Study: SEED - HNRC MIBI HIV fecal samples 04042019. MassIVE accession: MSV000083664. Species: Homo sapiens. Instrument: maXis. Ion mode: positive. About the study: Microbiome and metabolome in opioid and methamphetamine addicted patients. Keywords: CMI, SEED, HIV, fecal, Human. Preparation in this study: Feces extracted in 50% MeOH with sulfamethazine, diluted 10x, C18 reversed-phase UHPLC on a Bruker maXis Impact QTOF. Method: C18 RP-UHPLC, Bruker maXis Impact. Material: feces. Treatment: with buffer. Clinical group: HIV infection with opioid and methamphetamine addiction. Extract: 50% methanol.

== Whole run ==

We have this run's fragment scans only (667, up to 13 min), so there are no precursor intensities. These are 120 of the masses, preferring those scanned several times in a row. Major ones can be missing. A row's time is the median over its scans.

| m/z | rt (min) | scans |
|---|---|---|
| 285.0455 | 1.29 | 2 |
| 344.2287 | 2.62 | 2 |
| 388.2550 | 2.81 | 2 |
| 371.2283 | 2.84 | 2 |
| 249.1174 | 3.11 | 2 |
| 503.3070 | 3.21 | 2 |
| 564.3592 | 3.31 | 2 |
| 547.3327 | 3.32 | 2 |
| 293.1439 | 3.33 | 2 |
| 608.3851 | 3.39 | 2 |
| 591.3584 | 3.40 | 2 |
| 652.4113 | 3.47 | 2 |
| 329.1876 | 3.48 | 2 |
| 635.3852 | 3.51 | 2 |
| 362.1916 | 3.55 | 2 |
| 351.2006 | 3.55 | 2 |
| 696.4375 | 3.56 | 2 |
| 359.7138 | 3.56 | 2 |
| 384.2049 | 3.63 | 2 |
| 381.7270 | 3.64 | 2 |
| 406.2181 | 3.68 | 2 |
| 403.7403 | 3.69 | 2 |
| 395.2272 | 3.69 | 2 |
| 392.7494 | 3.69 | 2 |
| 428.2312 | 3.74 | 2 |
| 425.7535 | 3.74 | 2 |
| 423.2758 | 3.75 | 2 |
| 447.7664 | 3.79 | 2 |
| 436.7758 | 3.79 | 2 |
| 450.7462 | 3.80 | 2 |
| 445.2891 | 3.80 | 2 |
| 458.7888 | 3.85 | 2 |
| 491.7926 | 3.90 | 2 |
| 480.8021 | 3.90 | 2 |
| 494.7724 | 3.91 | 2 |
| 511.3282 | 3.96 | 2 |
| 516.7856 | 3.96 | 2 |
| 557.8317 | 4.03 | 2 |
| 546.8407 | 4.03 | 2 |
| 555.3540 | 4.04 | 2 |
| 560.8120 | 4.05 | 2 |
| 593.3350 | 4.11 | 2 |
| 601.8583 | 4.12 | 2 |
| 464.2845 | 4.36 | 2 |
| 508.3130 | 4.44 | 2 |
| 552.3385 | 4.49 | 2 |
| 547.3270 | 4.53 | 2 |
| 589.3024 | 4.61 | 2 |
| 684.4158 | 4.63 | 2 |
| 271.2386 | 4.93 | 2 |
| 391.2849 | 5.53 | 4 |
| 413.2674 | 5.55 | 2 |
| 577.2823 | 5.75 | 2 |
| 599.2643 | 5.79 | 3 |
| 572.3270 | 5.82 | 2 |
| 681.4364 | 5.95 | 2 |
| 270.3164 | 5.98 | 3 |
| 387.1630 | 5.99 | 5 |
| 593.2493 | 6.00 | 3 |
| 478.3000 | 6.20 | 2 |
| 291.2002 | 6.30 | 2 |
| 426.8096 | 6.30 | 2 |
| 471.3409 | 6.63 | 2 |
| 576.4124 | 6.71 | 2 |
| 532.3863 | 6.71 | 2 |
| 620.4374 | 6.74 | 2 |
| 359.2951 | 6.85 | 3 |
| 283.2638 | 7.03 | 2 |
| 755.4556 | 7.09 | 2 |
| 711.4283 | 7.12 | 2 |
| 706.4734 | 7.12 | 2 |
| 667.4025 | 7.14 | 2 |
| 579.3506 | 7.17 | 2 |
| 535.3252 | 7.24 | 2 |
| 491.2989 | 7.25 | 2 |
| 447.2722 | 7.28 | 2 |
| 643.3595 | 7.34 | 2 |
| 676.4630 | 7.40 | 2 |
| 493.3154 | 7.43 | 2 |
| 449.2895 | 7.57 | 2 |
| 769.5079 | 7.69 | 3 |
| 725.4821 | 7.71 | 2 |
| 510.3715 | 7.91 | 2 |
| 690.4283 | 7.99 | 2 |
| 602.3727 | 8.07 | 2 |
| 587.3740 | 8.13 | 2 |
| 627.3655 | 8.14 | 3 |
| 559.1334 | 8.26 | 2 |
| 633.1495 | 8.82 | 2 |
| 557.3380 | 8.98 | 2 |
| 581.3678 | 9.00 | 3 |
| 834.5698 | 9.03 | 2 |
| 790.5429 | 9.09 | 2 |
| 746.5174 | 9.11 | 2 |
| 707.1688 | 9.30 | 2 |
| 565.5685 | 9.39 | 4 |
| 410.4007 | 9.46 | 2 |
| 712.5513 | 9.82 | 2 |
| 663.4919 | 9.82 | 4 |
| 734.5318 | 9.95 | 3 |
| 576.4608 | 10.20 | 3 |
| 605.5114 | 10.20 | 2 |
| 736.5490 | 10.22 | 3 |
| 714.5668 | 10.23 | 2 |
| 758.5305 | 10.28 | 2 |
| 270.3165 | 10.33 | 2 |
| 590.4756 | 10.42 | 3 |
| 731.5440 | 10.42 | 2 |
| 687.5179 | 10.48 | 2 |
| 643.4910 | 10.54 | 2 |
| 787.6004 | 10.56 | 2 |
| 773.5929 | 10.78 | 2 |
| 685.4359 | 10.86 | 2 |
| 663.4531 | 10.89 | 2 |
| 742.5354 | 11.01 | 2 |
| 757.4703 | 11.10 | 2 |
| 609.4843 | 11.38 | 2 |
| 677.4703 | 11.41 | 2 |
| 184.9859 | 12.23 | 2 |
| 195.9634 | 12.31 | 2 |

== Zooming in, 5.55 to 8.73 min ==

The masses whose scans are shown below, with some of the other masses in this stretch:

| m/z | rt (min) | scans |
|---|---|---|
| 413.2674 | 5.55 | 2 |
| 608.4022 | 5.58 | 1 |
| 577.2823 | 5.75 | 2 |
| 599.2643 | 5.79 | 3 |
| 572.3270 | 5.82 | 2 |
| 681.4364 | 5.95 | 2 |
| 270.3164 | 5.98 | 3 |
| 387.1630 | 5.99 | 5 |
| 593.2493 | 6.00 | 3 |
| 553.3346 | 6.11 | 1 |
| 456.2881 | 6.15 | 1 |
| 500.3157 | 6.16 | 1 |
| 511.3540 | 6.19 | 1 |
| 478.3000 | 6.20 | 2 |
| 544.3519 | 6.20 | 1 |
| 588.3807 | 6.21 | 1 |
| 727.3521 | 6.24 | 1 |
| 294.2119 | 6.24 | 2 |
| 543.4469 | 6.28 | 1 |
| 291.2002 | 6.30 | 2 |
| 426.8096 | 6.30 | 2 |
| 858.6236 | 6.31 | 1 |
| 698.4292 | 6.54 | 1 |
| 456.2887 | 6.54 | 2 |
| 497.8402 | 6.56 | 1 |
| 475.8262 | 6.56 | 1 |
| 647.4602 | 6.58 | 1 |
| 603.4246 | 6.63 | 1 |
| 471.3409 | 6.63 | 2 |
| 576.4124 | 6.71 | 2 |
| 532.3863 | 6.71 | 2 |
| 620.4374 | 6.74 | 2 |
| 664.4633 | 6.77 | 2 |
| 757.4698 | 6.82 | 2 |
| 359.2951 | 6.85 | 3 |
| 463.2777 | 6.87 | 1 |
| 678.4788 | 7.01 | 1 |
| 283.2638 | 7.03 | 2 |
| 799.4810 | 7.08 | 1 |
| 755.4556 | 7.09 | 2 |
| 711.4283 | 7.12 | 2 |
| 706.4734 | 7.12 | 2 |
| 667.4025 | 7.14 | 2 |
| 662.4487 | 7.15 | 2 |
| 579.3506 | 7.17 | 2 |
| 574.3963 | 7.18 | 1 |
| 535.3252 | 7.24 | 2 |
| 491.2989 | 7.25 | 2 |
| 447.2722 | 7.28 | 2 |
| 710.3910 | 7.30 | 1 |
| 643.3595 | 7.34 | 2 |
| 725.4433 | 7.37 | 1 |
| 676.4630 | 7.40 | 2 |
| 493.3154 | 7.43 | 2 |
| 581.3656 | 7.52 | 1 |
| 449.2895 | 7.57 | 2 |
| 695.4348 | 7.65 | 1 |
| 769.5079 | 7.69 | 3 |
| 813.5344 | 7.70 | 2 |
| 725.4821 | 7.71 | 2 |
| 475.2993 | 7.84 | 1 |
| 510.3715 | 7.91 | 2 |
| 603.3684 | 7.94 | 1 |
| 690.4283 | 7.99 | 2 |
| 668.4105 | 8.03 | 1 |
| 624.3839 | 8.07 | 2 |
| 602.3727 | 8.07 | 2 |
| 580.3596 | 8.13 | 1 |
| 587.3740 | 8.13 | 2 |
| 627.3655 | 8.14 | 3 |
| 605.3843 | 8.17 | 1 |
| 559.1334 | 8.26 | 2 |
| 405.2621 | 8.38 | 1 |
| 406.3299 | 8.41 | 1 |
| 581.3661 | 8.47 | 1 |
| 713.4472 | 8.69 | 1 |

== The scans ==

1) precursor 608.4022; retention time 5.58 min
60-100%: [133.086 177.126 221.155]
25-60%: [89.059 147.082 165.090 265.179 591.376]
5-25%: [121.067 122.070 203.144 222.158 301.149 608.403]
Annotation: Ion C30H58NO11+, likely [M+NH4]+ of C30H54O11; structure open. Confidence 0.98. Class: Benzene and substituted derivatives.
Chance of each structure for C30H54O11 [M+NH4]+: CC(C)(C)c1ccc(OCCOCCOCCOCCOCCOCCOCCOCCOCCOCCO)cc1 (in silico) 0.20 | CCCCc1ccc(OCCOCCOCCOCCOCCOCCOCCOCCOCCOCCO)cc1 0.06 | not listed 0.74
Assigned peaks: 608.403 C30H58NO11+ precursor | 591.376 C30H55O11+ (NH3 lost) | 301.149 C11H25O9+ | 221.155 C14H21O2+ | 203.144 C14H19O+ | 89.059 C4H9O2+

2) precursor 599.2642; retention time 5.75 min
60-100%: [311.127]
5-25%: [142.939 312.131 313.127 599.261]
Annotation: Ranked ion formulas (unconfirmed): C28H43N2O10S+, score 0.10.

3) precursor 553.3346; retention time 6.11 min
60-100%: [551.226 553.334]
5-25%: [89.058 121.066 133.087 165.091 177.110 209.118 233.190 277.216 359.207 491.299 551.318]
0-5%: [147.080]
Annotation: Best ion formula, uncertain: C28H50NaO9+. This ion alone may not settle the call.

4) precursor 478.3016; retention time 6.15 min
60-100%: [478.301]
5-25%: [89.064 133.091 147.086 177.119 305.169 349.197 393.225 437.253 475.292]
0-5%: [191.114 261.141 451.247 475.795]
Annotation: Not annotated.

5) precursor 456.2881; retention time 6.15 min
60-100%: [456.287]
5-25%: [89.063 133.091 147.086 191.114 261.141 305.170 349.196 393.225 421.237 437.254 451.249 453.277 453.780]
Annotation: No confident match or formula.

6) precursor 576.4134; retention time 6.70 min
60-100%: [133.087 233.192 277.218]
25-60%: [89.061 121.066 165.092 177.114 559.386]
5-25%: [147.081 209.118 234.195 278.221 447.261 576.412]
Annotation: [M+NH4]+ of C30H54O9; best candidate, uncertain: Anapoe-X-114, CC(C)(C)CC(C)(C)c1ccc(OCCOCCOCCOCCOCCOCCOCCOCCO)cc1. Confidence 0.59. Class: Benzene and substituted derivatives.
Chance of each structure for C30H54O9 [M+NH4]+: Anapoe-X-114, CC(C)(C)CC(C)(C)c1ccc(OCCOCCOCCOCCOCCOCCOCCOCCO)cc1 0.59 | not listed 0.41
Assigned peaks: 576.412 C30H58NO9+ precursor | 559.386 C30H55O9+ (NH3 lost) | 447.261 C22H39O9+ (C8H19N lost) | 277.218 C18H29O2+ | 209.118 C12H17O3+ | 177.114 C8H17O4+ | 165.092 C10H13O2+ | 147.081 C10H11O+ | 121.066 C8H9O+ | 89.061 C4H9O2+

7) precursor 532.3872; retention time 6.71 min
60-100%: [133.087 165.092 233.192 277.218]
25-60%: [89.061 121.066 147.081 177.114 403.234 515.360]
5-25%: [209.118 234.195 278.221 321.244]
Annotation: [M+NH4]+ of C28H50O8, probably CC(C)(C)CC(C)(C)c1ccc(OCCOCCOCCOCCOCCOCCOCCO)cc1. Confidence 0.76. Class: Benzene and substituted derivatives.
Chance of each structure for C28H50O8 [M+NH4]+: CC(C)(C)CC(C)(C)c1ccc(OCCOCCOCCOCCOCCOCCOCCO)cc1 0.76 | not listed 0.24
Assigned peaks: 515.360 C28H51O8+ (NH3 lost) | 403.234 C20H35O8+ (C8H19N lost) | 277.218 C18H29O2+ | 233.192 C16H25O+ | 209.118 C12H17O3+ | 165.092 C10H13O2+ | 147.081 C10H11O+ | 121.066 C8H9O+

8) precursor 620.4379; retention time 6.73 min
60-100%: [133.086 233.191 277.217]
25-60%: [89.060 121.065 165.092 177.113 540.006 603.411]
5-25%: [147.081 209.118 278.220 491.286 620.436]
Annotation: [M+NH4]+ of C32H58O10; best candidate, uncertain: Igepal CA, CC(C)(C)CC(C)(C)c1ccc(OCCOCCOCCOCCOCCOCCOCCOCCOCCO)cc1. Confidence 0.56. Class: Benzene and substituted derivatives.
Chance of each structure for C32H58O10 [M+NH4]+: Igepal CA, CC(C)(C)CC(C)(C)c1ccc(OCCOCCOCCOCCOCCOCCOCCOCCOCCO)cc1 0.56 | CCCCCCCCc1ccc(OCCOCCOCCOCCOCCOCCOCCOCCOCCO)cc1 0.13 | not listed 0.31
Assigned peaks: 620.436 C32H62NO10+ precursor | 603.411 C32H59O10+ (NH3 lost) | 491.286 C24H43O10+ (C8H19N lost) | 277.217 C18H29O2+ | 233.191 C16H25O+ | 209.118 C12H17O3+ | 177.113 C8H17O4+ | 165.092 C10H13O2+ | 147.081 C10H11O+ | 121.065 C8H9O+ | 89.060 C4H9O2+

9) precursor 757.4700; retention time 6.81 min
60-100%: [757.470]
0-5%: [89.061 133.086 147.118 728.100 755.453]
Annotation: Ion C38H70NaO13+, likely [M+Na]+ of C38H70O13; structure open. This ion alone may not settle the call. Confidence 0.76.
Assigned peaks: 757.470 C38H70NaO13+ precursor | 147.118 C11H15+ | 89.061 C4H9O2+

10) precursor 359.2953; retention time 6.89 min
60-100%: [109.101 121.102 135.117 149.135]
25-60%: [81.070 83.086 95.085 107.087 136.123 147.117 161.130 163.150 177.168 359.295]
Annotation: [M+H-H2O]+ of C24H40O3; best candidate, uncertain: Lithocholic acid, CC(CCC(=O)O)C1CCC2C3CCC4CC(O)CCC4(C)C3CCC12C. Confidence 0.58. Class: Steroids and steroid derivatives.
Chance of each structure for C24H40O3 [M+H-H2O]+: Lithocholic acid, CC(CCC(=O)O)C1CCC2C3CCC4CC(O)CCC4(C)C3CCC12C 0.58 | CC(CCC(=O)O)C1CCC2C3CCC4CCCC(O)C4(C)C3CCC12C 0.04 | 7alpha-Hydroxy-5beta-cholan-24-oic Acid, CC(CCC(=O)O)C1CCC2C3C(O)CC4CCCCC4(C)C3CCC12C 0.03 | not listed 0.35
Assigned peaks: 359.295 C24H39O2+ precursor | 147.117 C11H15+ | 135.117 C10H15+ | 121.102 C9H13+ | 109.101 C8H13+ | 95.085 C7H11+ | 83.086 C6H11+ | 81.070 C6H9+

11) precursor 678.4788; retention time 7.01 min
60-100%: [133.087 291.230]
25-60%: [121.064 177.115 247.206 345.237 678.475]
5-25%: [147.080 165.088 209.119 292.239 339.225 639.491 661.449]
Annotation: The ion is C35H68NO11+. Confidence 0.97.
Assigned peaks: 678.475 C35H68NO11+ precursor | 292.239 C19H32O2+• | 247.206 C17H27O+ | 209.119 C12H17O3+ | 177.115 C11H15NO+• | 147.080 C10H11O+ | 121.064 C8H9O+

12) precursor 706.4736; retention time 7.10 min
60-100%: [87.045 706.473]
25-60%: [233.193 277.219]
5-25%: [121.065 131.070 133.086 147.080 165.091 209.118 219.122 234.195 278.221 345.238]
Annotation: Ion C36H68NO12+, likely [M+NH4]+ of C36H64O12; structure open. Confidence 0.97.
Chance of each structure for C36H64O12 [M+NH4]+: CCCCCCCCc1ccc(OCCOCCOCCOCCOCCOCCOCCOCCOCCOCCOC(C)=O)cc1 0.20 | CC(=O)OCCOCCOCCOCCOCCOCCOCCOCCOCCOCCOc1ccc(C(C)(C)CC(C)(C)C)cc1 (in silico) 0.13 | not listed 0.67
Assigned peaks: 706.473 C36H68NO12+ precursor | 219.122 C10H19O5+ | 209.118 C12H17O3+ | 165.091 C10H13O2+ | 147.080 C10H11O+ | 131.070 C6H11O3+ | 121.065 C8H9O+ | 87.045 C4H7O2+

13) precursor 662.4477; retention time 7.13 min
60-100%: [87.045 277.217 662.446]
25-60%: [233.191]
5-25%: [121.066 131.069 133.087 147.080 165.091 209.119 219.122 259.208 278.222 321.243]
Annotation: Tentatively CCCCCCCCc1ccc(OCCOCCOCCOCCOCCOCCOCCOCCOCCOC(C)=O)cc1 or a related isomer (C34H60O11, [M+NH4]+). Confidence 0.52.
Chance of each structure for C34H60O11 [M+NH4]+: CCCCCCCCc1ccc(OCCOCCOCCOCCOCCOCCOCCOCCOCCOC(C)=O)cc1 0.22 | CC(=O)OCCOCCOCCOCCOCCOCCOCCOCCOCCOc1ccc(C(C)(C)CC(C)(C)C)cc1 (in silico) 0.06 | not listed 0.72
Assigned peaks: 662.446 C34H64NO11+ precursor | 321.243 C20H33O3+ | 277.217 C18H29O2+ | 233.191 C16H25O+ | 165.091 C10H13O2+ | 121.066 C8H9O+ | 87.045 C4H7O2+

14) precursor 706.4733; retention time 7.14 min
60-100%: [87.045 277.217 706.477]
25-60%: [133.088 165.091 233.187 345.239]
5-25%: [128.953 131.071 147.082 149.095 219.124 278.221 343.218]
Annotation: Fragments with one fitting formula: 131.071 C6H11O3+, 87.045 C4H7O2+.

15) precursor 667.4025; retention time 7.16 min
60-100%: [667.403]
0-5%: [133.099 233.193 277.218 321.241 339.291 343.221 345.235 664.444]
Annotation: Elutes with scan 13, and together they fit one molecule, C34H60O11, as [M+NH4]+ there and [M+Na]+ here. The ion is then C34H60NaO11+.

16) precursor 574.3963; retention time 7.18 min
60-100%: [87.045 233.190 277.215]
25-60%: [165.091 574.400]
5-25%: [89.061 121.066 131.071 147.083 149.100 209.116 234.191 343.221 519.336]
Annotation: Ion C30H56NO9+, likely [M+NH4]+ of C30H52O9; structure open. Confidence 0.98.
Chance of each structure for C30H52O9 [M+NH4]+: CC(=O)OCCOCCOCCOCCOCCOCCOCCOc1ccc(C(C)(C)CC(C)(C)C)cc1 (in silico) 0.18 | CCCCCCCCc1ccc(OCCOCCOCCOCCOCCOCCOCCOC(C)=O)cc1 0.17 | CCCCCCCCc1ccc(OCCOCCOCCOCCOCCOCCOCCOCC=O)cc1 0.04 | not listed 0.61
Assigned peaks: 574.400 C30H56NO9+ precursor | 233.190 C16H25O+ | 165.091 C10H13O2+ | 131.071 C6H11O3+ | 121.066 C8H9O+ | 87.045 C4H7O2+

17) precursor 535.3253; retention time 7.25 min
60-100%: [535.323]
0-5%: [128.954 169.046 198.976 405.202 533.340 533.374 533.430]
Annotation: Best ion formula, uncertain: C28H48NaO8+. A better scan would help confirm this.

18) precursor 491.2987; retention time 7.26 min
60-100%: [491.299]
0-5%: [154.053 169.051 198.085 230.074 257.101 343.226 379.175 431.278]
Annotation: Best ion formula, uncertain: C26H44NaO7+. Confidence 0.65.
Chance of each structure for C26H44O7 [M+Na]+: pachycladin A, CCCC(=O)OC1(C)CCC(C(C)C)C2C3OC(CC(C)(O)C(O)CCC3(C)OC(C)=O)C21 0.17 | CCCC(=O)OC1(C)CCC(O)C(C)CC2OC1C1C(C(C)C)C(O)CC(C)(OC(C)=O)C21 0.08 | simplexin B, CCCC(=O)OC1(C)CCC(O)C(C)(O)CC2OC1C1C(C(C)C)CCC(C)(OC(C)=O)C21 0.07 | not listed 0.68
Assigned peaks: 491.299 C26H44NaO7+ precursor | 431.278 C24H40NaO5+ (C2H4O2 lost) | 379.175 C18H28NaO7+ (C8H16 lost) | 343.226 C20H32NaO3+ (C6H12O4 lost) | 169.051 C8H9O4+

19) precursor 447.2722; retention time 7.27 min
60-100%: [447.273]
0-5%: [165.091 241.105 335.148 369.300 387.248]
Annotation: Ion C24H40NaO6+, likely [M+Na]+ of C24H40O6; structure open. Confidence 0.81.
Chance of each structure for C24H40O6 [M+Na]+: CC(=O)OCCOCCOCCOCCOc1ccc(C(C)(C)CC(C)(C)C)cc1 (in silico) 0.13 | not listed 0.87
Assigned peaks: 447.273 C24H40NaO6+ precursor | 335.148 C16H24NaO6+ (C8H16 lost) | 241.105 C10H18NaO5+ | 165.091 C10H13O2+

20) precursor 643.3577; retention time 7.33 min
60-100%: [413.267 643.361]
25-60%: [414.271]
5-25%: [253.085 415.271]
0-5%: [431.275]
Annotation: Ion C38H52NaO7+, likely [M+Na]+ of C38H52O7; structure open. Confidence 0.71.
Assigned peaks: 643.361 C38H52NaO7+ precursor | 413.267 C24H38NaO4+ | 253.085 C14H14NaO3+

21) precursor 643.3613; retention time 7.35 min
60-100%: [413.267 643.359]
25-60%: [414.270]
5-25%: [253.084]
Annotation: Ion C38H52NaO7+, likely [M+Na]+ of C38H52O7; structure open. Confidence 0.71.
Assigned peaks: 643.359 C38H52NaO7+ precursor | 413.267 C24H38NaO4+ | 253.084 C14H14NaO3+

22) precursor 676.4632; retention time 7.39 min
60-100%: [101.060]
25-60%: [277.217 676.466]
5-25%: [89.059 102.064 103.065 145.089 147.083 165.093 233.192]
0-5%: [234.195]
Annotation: Ion C35H66NO11+, likely [M+NH4]+ of C35H62O11; structure open. Confidence 0.98. Class: Benzene and substituted derivatives.
Chance of each structure for C35H62O11 [M+NH4]+: CCC(=O)OCCOCCOCCOCCOCCOCCOCCOCCOCCOc1ccc(C(C)(C)CC(C)(C)C)cc1 (in silico) 0.11 | not listed 0.89
Assigned peaks: 676.466 C35H66NO11+ precursor | 277.217 C18H29O2+ | 101.060 C5H9O2+ | 89.059 C4H9O2+

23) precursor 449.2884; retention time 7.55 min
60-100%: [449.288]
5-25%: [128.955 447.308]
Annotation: The ion is C24H42NaO6+. This ion alone may not settle the call.

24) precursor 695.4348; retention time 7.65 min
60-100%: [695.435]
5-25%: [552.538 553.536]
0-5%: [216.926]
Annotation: The ion is C36H64NaO11+. This ion alone may not settle the call.

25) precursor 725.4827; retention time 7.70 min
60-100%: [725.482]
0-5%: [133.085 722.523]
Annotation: The ion is C38H70NaO11+. This ion alone may not settle the call.

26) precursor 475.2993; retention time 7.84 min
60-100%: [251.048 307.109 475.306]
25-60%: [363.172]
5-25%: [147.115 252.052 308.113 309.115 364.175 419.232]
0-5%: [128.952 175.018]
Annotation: Ranked ion formulas (unconfirmed): C28H44O4P+, score 0.21.

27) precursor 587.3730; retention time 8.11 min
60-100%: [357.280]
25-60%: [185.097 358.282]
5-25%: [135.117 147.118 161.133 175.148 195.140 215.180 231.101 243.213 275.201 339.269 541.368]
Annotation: Best ion formula, uncertain: C38H51O5+. This ion alone may not settle the call. Confidence 0.81.
Assigned peaks: 541.368 C37H49O3+ (CH2O2 lost) | 357.280 C24H37O2+ | 339.269 C24H35O+ | 275.201 C18H27O2+ | 231.101 C14H15O3+ | 215.180 C16H23+ | 185.097 C13H13O+ | 175.148 C13H19+ | 161.133 C12H17+ | 147.118 C11H15+ | 135.117 C10H15+

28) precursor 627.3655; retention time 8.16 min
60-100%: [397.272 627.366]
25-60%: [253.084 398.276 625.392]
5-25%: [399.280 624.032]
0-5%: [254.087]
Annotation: Best ion formula, uncertain: C38H52NaO6+. Confidence 0.53.
Assigned peaks: 627.366 C38H52NaO6+ precursor | 397.272 C24H38NaO3+ | 253.084 C14H14NaO3+

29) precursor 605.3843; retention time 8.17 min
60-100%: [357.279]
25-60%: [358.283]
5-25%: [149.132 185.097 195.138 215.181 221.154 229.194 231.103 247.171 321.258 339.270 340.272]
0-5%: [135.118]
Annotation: Ion C38H53O6+, likely [M+H]+ of C38H52O6; structure open. Confidence 0.86.
Chance of each structure for C38H52O6 [M+H]+: COc1ccc2cc(C(C)C(=O)OC3CCC4(C)C(CCC5C4CC(O)C4(C)C(C(C)CCC(=O)O)CCC54)C3)ccc2c1 (in silico) 0.17 | not listed 0.83
Assigned peaks: 357.279 C24H37O2+ | 339.270 C24H35O+ | 321.258 C24H33+ | 247.171 C16H23O2+ | 221.154 C14H21O2+ | 215.181 C16H23+ | 195.138 C12H19O2+ | 185.097 C13H13O+ | 149.132 C11H17+

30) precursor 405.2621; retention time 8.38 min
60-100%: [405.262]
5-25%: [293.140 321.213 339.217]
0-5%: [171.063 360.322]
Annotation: Best ion formula, uncertain: C22H38NaO5+.

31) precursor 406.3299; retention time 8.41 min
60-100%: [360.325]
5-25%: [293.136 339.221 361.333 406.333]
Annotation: Best ion formula, uncertain: C25H44NO3+. A better scan would help confirm this.

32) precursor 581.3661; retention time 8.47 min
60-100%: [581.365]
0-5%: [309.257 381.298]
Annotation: Best ion formula, uncertain: C30H54NaO9+. This ion alone may not settle the call. Confidence 0.69.
Assigned peaks: 581.365 C30H54NaO9+ precursor | 381.298 C21H42NaO4+

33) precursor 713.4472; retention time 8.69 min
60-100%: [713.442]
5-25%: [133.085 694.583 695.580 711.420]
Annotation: Best ion formula, uncertain: C36H66NaO12+. This ion alone may not settle the call.

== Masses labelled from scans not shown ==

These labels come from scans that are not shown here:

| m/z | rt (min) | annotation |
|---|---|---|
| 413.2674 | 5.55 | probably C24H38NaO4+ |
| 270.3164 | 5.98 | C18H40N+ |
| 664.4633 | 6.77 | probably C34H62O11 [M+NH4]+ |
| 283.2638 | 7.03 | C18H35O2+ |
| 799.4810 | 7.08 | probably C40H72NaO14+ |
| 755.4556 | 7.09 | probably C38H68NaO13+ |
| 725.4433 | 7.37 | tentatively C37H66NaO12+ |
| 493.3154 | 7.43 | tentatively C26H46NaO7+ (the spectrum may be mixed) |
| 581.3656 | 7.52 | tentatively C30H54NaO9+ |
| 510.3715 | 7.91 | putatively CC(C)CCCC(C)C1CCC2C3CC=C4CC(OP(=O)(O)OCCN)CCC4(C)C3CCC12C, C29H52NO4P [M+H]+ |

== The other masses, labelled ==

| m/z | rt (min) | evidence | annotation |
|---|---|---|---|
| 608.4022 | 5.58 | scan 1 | probably C30H54O11 [M+NH4]+ |
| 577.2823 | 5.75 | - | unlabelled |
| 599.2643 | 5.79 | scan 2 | unlabelled |
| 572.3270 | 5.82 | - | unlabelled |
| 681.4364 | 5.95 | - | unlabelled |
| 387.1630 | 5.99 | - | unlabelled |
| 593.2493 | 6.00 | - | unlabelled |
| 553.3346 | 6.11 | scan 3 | tentatively C28H50NaO9+ |
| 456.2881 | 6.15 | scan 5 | unlabelled |
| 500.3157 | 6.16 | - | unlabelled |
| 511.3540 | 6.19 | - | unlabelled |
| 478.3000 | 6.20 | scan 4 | unlabelled |
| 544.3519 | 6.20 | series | probably an ethoxylated polymer, one of a series with steps of C2H4O |
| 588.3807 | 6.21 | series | probably an ethoxylated polymer, one of a series with steps of C2H4O |
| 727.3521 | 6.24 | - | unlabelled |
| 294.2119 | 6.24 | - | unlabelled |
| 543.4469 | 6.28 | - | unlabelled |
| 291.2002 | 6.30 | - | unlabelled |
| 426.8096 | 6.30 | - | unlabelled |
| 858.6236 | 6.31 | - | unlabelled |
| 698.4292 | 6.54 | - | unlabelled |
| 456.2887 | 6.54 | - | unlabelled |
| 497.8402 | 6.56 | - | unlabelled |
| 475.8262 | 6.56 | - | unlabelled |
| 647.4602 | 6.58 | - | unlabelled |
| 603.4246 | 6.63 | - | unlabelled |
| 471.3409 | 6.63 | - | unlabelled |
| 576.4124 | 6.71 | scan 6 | tentatively Anapoe-X-114, C30H54O9 [M+NH4]+, usually a lab contaminant |
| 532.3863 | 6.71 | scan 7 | likely CC(C)(C)CC(C)(C)c1ccc(OCCOCCOCCOCCOCCOCCOCCO)cc1, C28H50O8 [M+NH4]+, usually a lab contaminant |
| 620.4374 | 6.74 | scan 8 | tentatively Igepal CA, C32H58O10 [M+NH4]+, usually a lab contaminant |
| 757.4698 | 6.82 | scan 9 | probably C38H70O13 [M+Na]+ |
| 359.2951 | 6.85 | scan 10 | tentatively Lithocholic acid, C24H40O3 [M+H-H2O]+ |
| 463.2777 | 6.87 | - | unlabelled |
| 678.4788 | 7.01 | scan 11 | C35H68NO11+ |
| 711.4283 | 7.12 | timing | probably [M+Na]+ of the molecule that gives 706.4734 (C36H64O12) |
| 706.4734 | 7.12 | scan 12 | probably C36H64O12 [M+NH4]+ |
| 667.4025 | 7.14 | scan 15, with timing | probably [M+Na]+ of the molecule that gives 662.4487 (C34H60O11), usually a lab contaminant |
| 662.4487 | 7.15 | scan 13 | tentatively CCCCCCCCc1ccc(OCCOCCOCCOCCOCCOCCOCCOCCOCCOC(C)=O)cc1 or an isomer, C34H60O11 [M+NH4]+, usually a lab contaminant |
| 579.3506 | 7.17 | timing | probably [M+Na]+ of the molecule that gives 574.3963 (C30H52O9) |
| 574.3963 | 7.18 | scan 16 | probably C30H52O9 [M+NH4]+ |
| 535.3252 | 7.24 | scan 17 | tentatively C28H48NaO8+, in a PEG-type series, so probably a contaminant |
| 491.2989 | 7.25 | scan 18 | tentatively C26H44NaO7+, in a PEG-type series, so probably a contaminant |
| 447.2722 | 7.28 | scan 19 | probably C24H40O6 [M+Na]+, in a PEG-type series, so probably a contaminant |
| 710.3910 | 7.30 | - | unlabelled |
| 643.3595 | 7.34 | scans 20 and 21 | probably C38H52O7 [M+Na]+ |
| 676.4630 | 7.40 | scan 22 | probably C35H62O11 [M+NH4]+ |
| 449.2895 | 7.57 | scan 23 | probably C24H42NaO6+ |
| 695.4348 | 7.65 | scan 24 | probably C36H64NaO11+ |
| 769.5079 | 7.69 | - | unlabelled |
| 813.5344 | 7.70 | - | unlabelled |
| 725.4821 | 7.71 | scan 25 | probably C38H70NaO11+ |
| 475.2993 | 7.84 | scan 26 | unlabelled |
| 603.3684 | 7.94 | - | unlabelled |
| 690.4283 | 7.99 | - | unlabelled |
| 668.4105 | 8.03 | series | probably an ethoxylated polymer, one of a series with steps of C2H4O |
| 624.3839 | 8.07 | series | probably an ethoxylated polymer, one of a series with steps of C2H4O |
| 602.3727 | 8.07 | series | probably an ethoxylated polymer, one of a series with steps of C2H4O |
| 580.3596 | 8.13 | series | probably an ethoxylated polymer, one of a series with steps of C2H4O |
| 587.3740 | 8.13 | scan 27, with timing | probably [M+H-H2O]+ of the molecule that gives 605.3843 (C38H52O6) |
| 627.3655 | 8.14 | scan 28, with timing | probably [M+Na]+ of the molecule that gives 605.3843 (C38H52O6) |
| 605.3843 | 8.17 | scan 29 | probably C38H52O6 [M+H]+ |
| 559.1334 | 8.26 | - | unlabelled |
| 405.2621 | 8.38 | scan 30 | tentatively C22H38NaO5+ |
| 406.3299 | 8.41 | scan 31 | tentatively C25H44NO3+ |
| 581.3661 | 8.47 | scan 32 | tentatively C30H54NaO9+ |
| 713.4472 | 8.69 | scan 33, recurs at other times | tentatively C36H66NaO12+ (perhaps background, or a peak's tail) |

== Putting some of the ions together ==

- At 7.12 min, 2 masses probably come from one molecule, C36H64O12: 706.4734 [M+NH4]+ and 711.4283 [M+Na]+.
- At 7.15 min, 2 masses probably come from one molecule, tentatively CCCCCCCCc1ccc(OCCOCCOCCOCCOCCOCCOCCOCCOCCOC(C)=O)cc1 or an isomer (C34H60O11), usually a lab contaminant: 662.4487 [M+NH4]+ and 667.4025 [M+Na]+.
- At 7.18 min, 2 masses probably come from one molecule, C30H52O9: 574.3963 [M+NH4]+ and 579.3506 [M+Na]+.
- At 8.17 min, 3 masses probably come from one molecule, C38H52O6: 605.3843 [M+H]+, 627.3655 [M+Na]+ and 587.3740 [M+H-H2O]+.